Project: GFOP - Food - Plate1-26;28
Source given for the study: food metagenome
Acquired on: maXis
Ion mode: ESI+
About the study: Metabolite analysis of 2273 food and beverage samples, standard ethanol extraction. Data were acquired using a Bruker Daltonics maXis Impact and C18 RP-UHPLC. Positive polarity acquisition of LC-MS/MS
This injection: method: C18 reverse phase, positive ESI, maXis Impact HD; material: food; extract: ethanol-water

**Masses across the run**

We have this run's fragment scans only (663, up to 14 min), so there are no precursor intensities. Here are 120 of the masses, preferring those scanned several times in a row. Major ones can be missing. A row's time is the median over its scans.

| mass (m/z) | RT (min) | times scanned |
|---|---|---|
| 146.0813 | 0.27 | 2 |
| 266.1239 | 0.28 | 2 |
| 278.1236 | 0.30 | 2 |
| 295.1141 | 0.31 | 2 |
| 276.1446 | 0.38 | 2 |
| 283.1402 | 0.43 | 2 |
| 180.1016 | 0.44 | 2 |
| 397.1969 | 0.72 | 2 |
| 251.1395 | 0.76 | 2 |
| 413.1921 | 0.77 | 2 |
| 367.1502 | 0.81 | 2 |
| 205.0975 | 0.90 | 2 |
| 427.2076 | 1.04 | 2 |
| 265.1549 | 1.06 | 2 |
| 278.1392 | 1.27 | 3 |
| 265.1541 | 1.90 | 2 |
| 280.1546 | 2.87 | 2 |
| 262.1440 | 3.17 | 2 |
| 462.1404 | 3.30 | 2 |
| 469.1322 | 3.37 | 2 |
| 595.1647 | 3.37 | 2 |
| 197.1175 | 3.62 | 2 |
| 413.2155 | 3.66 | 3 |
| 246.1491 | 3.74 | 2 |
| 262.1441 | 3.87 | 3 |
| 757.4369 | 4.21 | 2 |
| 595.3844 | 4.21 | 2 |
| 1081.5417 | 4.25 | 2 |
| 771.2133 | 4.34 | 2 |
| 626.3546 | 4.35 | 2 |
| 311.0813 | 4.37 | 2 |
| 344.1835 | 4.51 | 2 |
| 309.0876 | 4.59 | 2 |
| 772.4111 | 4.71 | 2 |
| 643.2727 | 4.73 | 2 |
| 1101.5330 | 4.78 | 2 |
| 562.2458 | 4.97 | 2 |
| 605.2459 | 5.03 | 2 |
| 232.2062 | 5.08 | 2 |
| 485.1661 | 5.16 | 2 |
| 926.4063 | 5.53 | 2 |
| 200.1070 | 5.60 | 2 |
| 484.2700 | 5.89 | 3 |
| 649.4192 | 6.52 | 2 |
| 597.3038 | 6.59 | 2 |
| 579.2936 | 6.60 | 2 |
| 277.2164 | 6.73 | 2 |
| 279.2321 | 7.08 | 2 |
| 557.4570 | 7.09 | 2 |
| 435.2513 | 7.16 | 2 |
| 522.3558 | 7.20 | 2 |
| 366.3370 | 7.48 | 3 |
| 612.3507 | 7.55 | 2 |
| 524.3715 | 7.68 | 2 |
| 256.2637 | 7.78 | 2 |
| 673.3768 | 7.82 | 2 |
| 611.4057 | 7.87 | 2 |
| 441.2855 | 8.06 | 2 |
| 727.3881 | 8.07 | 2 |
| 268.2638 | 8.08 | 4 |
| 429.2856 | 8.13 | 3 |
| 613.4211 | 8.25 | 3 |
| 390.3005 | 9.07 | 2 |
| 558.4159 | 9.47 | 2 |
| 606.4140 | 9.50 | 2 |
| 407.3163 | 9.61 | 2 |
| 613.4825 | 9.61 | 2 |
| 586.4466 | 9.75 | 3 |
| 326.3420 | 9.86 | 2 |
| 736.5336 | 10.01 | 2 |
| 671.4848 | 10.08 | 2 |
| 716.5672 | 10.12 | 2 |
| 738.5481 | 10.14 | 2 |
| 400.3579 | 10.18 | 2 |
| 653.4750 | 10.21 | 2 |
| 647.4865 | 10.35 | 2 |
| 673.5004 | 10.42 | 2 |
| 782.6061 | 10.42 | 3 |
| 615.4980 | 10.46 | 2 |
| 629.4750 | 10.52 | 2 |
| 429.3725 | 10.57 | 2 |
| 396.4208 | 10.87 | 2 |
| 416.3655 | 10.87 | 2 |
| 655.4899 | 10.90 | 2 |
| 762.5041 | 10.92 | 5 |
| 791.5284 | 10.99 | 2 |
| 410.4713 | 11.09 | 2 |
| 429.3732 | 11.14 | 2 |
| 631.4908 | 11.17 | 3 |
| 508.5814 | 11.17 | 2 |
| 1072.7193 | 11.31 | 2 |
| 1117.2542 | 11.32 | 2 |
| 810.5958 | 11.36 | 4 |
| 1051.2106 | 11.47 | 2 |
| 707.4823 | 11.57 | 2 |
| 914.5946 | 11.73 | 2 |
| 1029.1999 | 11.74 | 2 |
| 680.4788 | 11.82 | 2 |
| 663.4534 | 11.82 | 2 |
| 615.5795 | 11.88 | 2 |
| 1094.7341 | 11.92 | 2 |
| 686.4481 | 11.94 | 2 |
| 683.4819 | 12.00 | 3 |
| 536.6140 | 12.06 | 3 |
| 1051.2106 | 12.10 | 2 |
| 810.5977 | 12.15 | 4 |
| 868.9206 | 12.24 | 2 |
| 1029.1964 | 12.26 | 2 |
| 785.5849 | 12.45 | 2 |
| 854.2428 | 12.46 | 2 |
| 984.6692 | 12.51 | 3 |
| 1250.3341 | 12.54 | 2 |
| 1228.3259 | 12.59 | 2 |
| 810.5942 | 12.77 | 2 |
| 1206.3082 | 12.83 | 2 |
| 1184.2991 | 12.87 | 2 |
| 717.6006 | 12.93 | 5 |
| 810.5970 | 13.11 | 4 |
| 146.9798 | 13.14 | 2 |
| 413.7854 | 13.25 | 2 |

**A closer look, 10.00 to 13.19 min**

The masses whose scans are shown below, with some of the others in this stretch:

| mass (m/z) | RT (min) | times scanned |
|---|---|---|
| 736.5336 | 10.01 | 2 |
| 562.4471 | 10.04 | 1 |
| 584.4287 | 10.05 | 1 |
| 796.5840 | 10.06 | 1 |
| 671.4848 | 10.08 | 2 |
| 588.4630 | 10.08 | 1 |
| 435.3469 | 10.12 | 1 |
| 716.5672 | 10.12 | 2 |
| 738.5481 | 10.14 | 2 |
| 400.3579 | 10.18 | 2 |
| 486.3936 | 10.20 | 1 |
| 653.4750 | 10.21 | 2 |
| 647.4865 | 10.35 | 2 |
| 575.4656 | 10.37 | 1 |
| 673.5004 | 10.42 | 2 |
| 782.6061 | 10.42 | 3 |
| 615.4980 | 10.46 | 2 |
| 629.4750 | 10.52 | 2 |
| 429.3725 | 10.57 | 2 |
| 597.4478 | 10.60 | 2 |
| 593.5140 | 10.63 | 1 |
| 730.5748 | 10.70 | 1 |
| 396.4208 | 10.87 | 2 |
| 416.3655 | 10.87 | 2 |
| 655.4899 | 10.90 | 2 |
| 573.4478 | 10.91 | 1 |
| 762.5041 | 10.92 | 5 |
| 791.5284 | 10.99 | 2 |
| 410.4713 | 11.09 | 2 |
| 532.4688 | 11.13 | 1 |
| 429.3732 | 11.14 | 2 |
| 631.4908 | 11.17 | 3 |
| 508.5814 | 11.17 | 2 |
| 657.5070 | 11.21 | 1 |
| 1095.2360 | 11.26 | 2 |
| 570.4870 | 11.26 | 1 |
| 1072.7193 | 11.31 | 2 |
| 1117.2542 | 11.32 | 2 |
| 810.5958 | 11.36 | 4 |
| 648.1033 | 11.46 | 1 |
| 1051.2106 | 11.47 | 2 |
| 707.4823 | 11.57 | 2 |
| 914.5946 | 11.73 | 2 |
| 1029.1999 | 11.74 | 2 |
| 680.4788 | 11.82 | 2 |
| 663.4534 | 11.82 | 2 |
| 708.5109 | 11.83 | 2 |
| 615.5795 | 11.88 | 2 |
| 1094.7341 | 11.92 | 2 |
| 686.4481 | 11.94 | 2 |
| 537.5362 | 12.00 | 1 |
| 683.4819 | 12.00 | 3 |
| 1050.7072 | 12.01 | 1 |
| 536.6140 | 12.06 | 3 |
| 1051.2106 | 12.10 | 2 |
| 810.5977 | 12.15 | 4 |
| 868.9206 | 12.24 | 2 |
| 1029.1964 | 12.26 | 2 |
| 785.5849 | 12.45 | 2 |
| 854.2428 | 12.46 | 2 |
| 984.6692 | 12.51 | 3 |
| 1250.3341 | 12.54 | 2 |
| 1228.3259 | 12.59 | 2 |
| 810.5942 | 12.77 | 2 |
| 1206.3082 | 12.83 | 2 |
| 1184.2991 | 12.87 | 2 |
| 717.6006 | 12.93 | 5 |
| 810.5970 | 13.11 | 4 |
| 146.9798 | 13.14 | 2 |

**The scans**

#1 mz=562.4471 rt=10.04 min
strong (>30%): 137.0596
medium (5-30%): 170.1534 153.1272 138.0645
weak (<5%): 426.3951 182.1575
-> Ranked ion formulas (unconfirmed): C34H60NO5+, score 0.79. Under C34H60NO5+: assigned ions: 170.1534 C10H20NO+, 153.1272 C10H17O+, 137.0596 C8H9O2+.

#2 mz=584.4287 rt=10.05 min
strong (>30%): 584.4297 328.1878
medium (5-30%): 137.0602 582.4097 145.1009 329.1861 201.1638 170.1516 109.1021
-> Small ions: 145.1009 C11H13+, 137.0602 C8H9O2+.

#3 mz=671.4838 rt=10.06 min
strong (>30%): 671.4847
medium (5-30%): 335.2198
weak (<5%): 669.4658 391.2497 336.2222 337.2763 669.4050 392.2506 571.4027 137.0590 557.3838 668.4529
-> Best ion formula, uncertain: C39H68NaO7+. This scan alone may not settle the call.

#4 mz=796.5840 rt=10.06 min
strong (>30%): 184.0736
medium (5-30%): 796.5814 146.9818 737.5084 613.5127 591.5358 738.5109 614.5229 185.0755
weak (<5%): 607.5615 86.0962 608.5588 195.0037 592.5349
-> Best ion formula, uncertain: C45H83NO8P+.
Peaks: 184.0736 C5H15NO4P+; 591.5358 C38H71O4+; 796.5814 C45H83NO8P+ (precursor)

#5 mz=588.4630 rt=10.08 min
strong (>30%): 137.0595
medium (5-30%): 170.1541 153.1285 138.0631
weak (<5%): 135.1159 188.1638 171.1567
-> Best ion formula, uncertain: C36H62NO5+.
Chance of each structure for C36H61NO5 [M+H]+: CCCCCCCCCCCCCCCCCC(=O)OC(CCCC=CC(C)C)C(=O)NCc1ccc(O)c(OC)c1: 0.28; something else: 0.72
Peaks: 137.0595 C8H9O2+; 153.1285 C10H17O+; 170.1541 C10H20NO+

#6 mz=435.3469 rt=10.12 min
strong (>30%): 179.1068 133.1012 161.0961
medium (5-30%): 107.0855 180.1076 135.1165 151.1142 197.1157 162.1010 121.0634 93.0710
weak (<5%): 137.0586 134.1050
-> Tentatively 3-O-palmitoylloliolide, CCCCCCCCCCCCCCCC(=O)OC1CC(C)(C)C2=CC(=O)OC2(C)C1 or a related isomer (C27H46O4, [M+H]+).
Peaks: 107.0855 C8H11+; 133.1012 C10H13+; 135.1165 C10H15+; 161.0961 C11H13O+; 179.1068 C11H15O2+

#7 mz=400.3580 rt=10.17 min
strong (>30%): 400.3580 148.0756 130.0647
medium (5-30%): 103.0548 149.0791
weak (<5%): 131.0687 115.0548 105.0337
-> C27H46NO+ fits the precursor's mass; [M+H]+ of C27H45NO. Structure not assigned.
Peaks: 103.0548 C8H7+; 105.0337 C7H5O+; 115.0548 C9H7+; 130.0647 C9H8N+; 148.0756 C9H10NO+; 400.3580 C27H46NO+ (precursor)

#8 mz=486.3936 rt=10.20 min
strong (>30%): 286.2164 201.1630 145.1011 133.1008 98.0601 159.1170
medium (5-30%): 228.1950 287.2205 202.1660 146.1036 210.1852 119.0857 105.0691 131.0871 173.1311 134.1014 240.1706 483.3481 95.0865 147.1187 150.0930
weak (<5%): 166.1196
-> Composition C31H52NO3+; not identified further.
Peaks: 95.0865 C7H11+; 98.0601 C5H8NO+; 105.0691 C8H9+; 119.0857 C9H11+; 133.1008 C10H13+; 145.1011 C11H13+; 159.1170 C12H15+; 201.1630 C15H21+; 210.1852 C13H24NO+; 286.2164 C19H28NO+

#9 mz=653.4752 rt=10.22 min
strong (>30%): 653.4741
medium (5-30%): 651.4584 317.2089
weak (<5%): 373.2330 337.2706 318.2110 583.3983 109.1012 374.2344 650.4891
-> Best ion formula, uncertain: C39H66NaO6+. This scan alone may not settle the call.

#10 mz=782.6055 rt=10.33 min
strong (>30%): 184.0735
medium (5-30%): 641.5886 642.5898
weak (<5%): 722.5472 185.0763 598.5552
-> Composition C45H85NO7P+; not identified further. Likely class: Glycerophospholipids.
Peaks: 184.0735 C5H15NO4P+; 641.5886 C43H77O3+; 722.5472 C42H77NO6P+ (loss of C3H8O)

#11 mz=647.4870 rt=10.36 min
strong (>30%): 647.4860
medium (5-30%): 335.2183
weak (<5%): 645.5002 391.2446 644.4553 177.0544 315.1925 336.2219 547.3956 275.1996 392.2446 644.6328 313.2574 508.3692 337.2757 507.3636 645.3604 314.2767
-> Best ion formula, uncertain: C37H68NaO7+.
Peaks: 177.0544 C10H9O3+; 275.1996 C18H27O2+; 315.1925 C18H28NaO3+; 335.2183 C18H32NaO4+; 391.2446 C21H36NaO5+; 547.3956 C31H56NaO6+; 647.4860 C37H68NaO7+ (precursor)

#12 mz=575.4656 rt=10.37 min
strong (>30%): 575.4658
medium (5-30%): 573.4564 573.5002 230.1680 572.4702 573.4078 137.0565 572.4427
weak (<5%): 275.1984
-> Best ion formula, uncertain: C36H63O5+. This scan alone may not settle the call.

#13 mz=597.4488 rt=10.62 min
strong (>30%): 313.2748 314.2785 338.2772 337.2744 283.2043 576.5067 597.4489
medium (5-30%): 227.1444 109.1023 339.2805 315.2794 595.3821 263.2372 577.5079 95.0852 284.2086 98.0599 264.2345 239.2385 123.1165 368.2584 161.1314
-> Best ion formula, uncertain: C36H62NaO5+. This ion alone may not settle the call.

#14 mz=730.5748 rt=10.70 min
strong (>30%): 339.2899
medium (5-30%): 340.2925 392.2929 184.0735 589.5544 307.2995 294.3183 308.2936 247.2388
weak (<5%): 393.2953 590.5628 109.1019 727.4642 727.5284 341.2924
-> Composition C41H81NO7P+; not identified further.
Peaks: 109.1019 C8H13+; 184.0735 C5H15NO4P+; 307.2995 C21H39O+; 339.2899 C21H39O3+; 392.2929 C20H43NO4P+; 589.5544 C39H73O3+; 590.5628 C35H77NO3P+

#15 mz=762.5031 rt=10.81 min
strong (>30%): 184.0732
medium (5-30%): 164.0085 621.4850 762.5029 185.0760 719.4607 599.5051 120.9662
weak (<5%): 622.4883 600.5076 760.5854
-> Best ion formula, uncertain: C41H74NNaO8P+. Likely class: Glycerophospholipids.
Peaks: 164.0085 C2H8NNaO4P+; 599.5051 C39H67O4+; 621.4850 C39H66NaO4+; 719.4607 C39H69NaO8P+ (loss of C2H5N); 762.5029 C41H74NNaO8P+ (precursor)

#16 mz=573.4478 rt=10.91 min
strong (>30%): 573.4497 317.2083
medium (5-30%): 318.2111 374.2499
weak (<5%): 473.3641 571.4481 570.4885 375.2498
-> Ranked ion formulas (unconfirmed): C31H61N2O7+, score 0.13.

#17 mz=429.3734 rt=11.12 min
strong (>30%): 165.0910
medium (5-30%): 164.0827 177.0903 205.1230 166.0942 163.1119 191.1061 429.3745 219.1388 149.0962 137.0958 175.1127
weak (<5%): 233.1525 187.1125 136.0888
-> Composition C29H49O2+; not identified further.
Peaks: 137.0958 C9H13O+; 149.0962 C10H13O+; 163.1119 C11H15O+; 164.0827 C10H12O2+•; 165.0910 C10H13O2+; 175.1127 C12H15O+; 177.0903 C11H13O2+; 191.1061 C12H15O2+; 205.1230 C13H17O2+; 219.1388 C14H19O2+; 429.3745 C29H49O2+ (precursor)

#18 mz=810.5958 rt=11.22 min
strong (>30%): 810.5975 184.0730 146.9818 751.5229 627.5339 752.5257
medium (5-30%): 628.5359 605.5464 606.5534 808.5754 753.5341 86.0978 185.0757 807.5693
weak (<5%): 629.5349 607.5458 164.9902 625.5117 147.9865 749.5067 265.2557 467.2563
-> Composition C44H86NNaO8P+; not identified further.
Peaks: 146.9818 C2H5NaO4P+; 605.5464 C37H74NaO4+; 607.5458 C42H71O2+; 751.5229 C41H77NaO8P+ (loss of C3H9N); 810.5975 C44H86NNaO8P+ (precursor)

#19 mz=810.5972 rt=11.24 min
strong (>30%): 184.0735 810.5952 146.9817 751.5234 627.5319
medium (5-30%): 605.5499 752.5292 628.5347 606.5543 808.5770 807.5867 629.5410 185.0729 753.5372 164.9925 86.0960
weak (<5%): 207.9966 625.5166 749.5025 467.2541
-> Composition C44H86NNaO8P+; not identified further. Likely class: Glycerophospholipids.
Peaks: 86.0960 C5H12N+; 146.9817 C2H5NaO4P+; 164.9925 C2H7NaO5P+; 627.5319 C39H72NaO4+; 751.5234 C41H77NaO8P+ (loss of C3H9N); 810.5952 C44H86NNaO8P+ (precursor)

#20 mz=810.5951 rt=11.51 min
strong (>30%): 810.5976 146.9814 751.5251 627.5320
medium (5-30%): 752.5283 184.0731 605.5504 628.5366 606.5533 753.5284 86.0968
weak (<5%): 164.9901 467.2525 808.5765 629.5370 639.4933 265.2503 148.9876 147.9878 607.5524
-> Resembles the [M+Na]+ spectrum of PC 34:1 (m/z 782.5670); the precursor differs by +C2H4. That gives C44H86NO8P ([M+Na]+). Suggests C2H4 more (chain two carbons longer, or two methyls). The formula is firmer than the structure.
Peaks: 146.9814 C2H5NaO4P+; 627.5320 C39H72NaO4+; 751.5251 C41H77NaO8P+ (loss of C3H9N); 810.5976 C44H86NNaO8P+ (precursor)

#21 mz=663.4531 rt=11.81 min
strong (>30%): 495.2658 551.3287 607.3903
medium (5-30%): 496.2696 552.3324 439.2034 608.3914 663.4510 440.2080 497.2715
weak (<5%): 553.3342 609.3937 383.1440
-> Putatively Tris(2,4-di-tert-butylphenyl)phosphate (C42H63O4P, [M+H]+): CC(C)(C)c1ccc(OP(=O)(Oc2ccc(C(C)(C)C)cc2C(C)(C)C)Oc2ccc(C(C)(C)C)cc2C(C)(C)C)c(C(C)(C)C)c1. Belongs to Organic acids and derivatives > Organic phosphoric acids and derivatives.
Peaks: 439.2034 C26H32O4P+; 495.2658 C30H40O4P+; 551.3287 C34H48O4P+; 607.3903 C38H56O4P+ (loss of C4H8); 663.4510 C42H64O4P+ (precursor)

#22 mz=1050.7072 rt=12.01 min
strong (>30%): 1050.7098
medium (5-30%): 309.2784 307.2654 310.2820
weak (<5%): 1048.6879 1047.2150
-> Best ion formula, uncertain: C54H96N7O13+.

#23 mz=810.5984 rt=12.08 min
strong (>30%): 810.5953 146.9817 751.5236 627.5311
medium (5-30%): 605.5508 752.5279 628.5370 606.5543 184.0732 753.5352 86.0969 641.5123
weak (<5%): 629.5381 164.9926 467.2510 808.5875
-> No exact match. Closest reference: PC 34:1 ([M+Na]+ 782.5670), shifted by +28.0313 (+C2H4). So [M+Na]+ of C44H86NO8P. Reads as C2H4 more (chain two carbons longer, or two methyls). The link is tentative.
Peaks: 146.9817 C2H5NaO4P+; 627.5311 C39H72NaO4+; 751.5236 C41H77NaO8P+ (loss of C3H9N); 810.5953 C44H86NNaO8P+ (precursor)

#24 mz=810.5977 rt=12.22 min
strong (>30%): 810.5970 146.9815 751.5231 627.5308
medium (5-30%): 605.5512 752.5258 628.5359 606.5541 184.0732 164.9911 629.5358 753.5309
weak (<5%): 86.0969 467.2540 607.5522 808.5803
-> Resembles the [M+Na]+ spectrum of PC 34:1 (m/z 782.5670); the precursor differs by +C2H4. That gives C44H86NO8P ([M+Na]+). Suggests C2H4 more (chain two carbons longer, or two methyls). The scaffold is a hypothesis.
Peaks: 146.9815 C2H5NaO4P+; 605.5512 C39H73O4+; 627.5308 C39H72NaO4+; 751.5231 C41H77NaO8P+ (loss of C3H9N); 810.5970 C44H86NNaO8P+ (precursor)

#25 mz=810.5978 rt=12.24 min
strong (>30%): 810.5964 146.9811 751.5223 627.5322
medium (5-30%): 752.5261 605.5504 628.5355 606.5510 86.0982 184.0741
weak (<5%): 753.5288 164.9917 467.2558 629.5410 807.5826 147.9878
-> Composition C44H86NNaO8P+; not identified further.
Peaks: 146.9811 C2H5NaO4P+; 164.9917 C2H7NaO5P+; 627.5322 C39H72NaO4+; 810.5964 C44H86NNaO8P+ (precursor)

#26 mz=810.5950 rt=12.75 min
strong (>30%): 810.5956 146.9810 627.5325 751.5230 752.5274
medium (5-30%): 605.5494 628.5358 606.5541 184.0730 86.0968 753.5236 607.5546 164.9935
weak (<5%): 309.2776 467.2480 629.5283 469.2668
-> Composition C44H86NNaO8P+; not identified further. Likely class: Glycerophospholipids.
Peaks: 86.0968 C5H12N+; 146.9810 C2H5NaO4P+; 309.2776 C18H38NaO2+; 627.5325 C39H72NaO4+; 751.5230 C41H77NaO8P+ (loss of C3H9N); 810.5956 C44H86NNaO8P+ (precursor)

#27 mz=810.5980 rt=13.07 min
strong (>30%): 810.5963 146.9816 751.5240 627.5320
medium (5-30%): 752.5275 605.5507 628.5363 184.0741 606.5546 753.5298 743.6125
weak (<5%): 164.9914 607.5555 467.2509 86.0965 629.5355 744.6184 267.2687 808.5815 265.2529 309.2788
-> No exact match. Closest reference: PC 34:1 ([M+Na]+ 782.5670), shifted by +28.0313 (+C2H4). Ion C44H86NNaO8P+, neutral C44H86NO8P. Reads as C2H4 more (chain two carbons longer, or two methyls). The formula is firmer than the structure.
Peaks: 146.9816 C2H5NaO4P+; 627.5320 C39H72NaO4+; 751.5240 C41H77NaO8P+ (loss of C3H9N); 810.5963 C44H86NNaO8P+ (precursor)

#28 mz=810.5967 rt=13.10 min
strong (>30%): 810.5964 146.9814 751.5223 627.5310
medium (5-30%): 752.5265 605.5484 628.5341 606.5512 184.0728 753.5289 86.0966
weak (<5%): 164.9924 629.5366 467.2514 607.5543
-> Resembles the [M+Na]+ spectrum of PC 34:1 (m/z 782.5670); the precursor differs by +C2H4. So [M+Na]+ of C44H86NO8P. Suggests C2H4 more (chain two carbons longer, or two methyls). The formula is firmer than the structure.
Peaks: 86.0966 C5H12N+; 146.9814 C2H5NaO4P+; 627.5310 C39H72NaO4+; 810.5964 C44H86NNaO8P+ (precursor)

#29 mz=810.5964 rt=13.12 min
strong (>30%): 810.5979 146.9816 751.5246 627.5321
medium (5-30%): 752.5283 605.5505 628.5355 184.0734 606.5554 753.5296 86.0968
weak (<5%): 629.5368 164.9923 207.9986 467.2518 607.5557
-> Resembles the [M+Na]+ spectrum of PC 34:1 (m/z 782.5670); the precursor differs by +C2H4. Ion C44H86NNaO8P+, neutral C44H86NO8P. Likely change: C2H4 more (chain two carbons longer, or two methyls). The formula is firmer than the structure.
Peaks: 146.9816 C2H5NaO4P+; 627.5321 C39H72NaO4+; 751.5246 C41H77NaO8P+ (loss of C3H9N); 810.5979 C44H86NNaO8P+ (precursor)

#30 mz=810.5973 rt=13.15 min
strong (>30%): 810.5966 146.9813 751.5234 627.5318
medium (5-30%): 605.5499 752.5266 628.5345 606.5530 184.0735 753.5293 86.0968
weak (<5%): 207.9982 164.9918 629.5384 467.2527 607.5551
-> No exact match. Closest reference: PC 34:1 ([M+Na]+ 782.5670), shifted by +28.0313 (+C2H4). So [M+Na]+ of C44H86NO8P. Most simply C2H4 more (chain two carbons longer, or two methyls), position undetermined. The formula is firmer than the structure.
Peaks: 146.9813 C2H5NaO4P+; 627.5318 C39H72NaO4+; 751.5234 C41H77NaO8P+ (loss of C3H9N); 810.5966 C44H86NNaO8P+ (precursor)

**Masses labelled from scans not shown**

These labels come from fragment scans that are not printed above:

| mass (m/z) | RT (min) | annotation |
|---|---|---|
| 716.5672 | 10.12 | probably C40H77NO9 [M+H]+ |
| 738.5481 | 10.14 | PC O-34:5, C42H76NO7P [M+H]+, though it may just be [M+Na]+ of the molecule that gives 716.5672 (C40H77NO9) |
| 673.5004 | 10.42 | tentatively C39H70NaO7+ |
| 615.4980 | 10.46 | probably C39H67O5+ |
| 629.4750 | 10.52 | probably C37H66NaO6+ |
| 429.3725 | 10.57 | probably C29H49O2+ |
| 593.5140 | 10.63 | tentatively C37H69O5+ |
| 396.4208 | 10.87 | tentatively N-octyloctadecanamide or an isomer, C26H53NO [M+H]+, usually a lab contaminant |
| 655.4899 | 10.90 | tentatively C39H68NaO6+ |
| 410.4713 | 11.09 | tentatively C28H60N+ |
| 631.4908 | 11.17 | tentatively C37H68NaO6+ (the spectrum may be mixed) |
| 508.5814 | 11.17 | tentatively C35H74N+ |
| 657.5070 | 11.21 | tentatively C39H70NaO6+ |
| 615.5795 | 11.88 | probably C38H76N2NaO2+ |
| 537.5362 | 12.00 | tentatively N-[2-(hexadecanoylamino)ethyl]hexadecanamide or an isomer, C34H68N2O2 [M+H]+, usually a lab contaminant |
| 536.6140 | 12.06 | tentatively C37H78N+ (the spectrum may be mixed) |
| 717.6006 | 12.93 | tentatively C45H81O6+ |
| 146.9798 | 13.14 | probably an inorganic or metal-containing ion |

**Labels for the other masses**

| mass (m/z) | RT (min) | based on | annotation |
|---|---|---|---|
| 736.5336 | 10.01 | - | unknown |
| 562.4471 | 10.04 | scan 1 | unknown |
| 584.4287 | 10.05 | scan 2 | unknown |
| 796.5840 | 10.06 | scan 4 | tentatively C45H83NO8P+ |
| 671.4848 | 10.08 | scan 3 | tentatively C39H68NaO7+ |
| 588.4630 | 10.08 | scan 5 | tentatively C36H62NO5+ |
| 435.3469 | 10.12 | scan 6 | tentatively 3-O-palmitoylloliolide or an isomer, C27H46O4 [M+H]+ |
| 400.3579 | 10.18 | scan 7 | probably C27H45NO [M+H]+ |
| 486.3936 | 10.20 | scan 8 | C31H52NO3+ |
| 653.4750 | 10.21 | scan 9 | tentatively C39H66NaO6+ |
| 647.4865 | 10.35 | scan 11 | tentatively C37H68NaO7+ |
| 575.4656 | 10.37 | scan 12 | tentatively C36H63O5+ |
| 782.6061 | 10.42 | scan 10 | C45H85NO7P+ |
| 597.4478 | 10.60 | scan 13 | tentatively C36H62NaO5+ |
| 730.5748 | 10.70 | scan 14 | C41H81NO7P+ |
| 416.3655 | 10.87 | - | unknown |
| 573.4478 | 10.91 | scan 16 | unknown |
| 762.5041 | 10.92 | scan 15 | tentatively C41H74NNaO8P+ |
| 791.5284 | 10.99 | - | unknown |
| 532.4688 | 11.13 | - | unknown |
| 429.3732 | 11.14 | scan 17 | C29H49O2+ |
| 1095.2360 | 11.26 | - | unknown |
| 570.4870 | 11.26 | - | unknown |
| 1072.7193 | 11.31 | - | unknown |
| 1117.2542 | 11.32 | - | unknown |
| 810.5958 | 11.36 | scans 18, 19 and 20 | probably C44H86NO8P [M+Na]+ |
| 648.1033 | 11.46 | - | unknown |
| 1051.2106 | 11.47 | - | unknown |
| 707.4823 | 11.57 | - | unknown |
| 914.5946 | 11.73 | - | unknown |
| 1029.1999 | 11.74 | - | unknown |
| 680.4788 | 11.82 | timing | probably [M+NH4]+ of the molecule that gives 663.4534 (putatively Tris(2,4-di-tert-butylphenyl)phosphate), usually a lab contaminant |
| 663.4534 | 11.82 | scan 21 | putatively Tris(2,4-di-tert-butylphenyl)phosphate, C42H63O4P [M+H]+, usually a lab contaminant |
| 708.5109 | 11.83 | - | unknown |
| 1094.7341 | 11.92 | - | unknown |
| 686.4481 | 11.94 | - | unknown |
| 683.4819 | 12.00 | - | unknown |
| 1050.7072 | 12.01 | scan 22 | tentatively C54H96N7O13+ |
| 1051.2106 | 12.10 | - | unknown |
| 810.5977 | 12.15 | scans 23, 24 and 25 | probably C44H86NO8P [M+Na]+ |
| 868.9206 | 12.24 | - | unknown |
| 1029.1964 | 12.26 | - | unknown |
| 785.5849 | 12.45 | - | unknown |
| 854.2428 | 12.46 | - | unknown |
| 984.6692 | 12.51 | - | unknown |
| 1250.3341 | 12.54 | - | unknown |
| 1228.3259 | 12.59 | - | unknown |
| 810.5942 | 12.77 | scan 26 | C44H86NNaO8P+ |
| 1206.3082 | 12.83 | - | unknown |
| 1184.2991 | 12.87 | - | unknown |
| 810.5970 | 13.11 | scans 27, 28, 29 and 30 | probably C44H86NO8P [M+Na]+ |

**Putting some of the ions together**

- At 11.82 min, 2 masses probably come from one molecule, putatively Tris(2,4-di-tert-butylphenyl)phosphate (C42H63O4P), usually a lab contaminant: 663.4534 [M+H]+ and 680.4788 [M+NH4]+.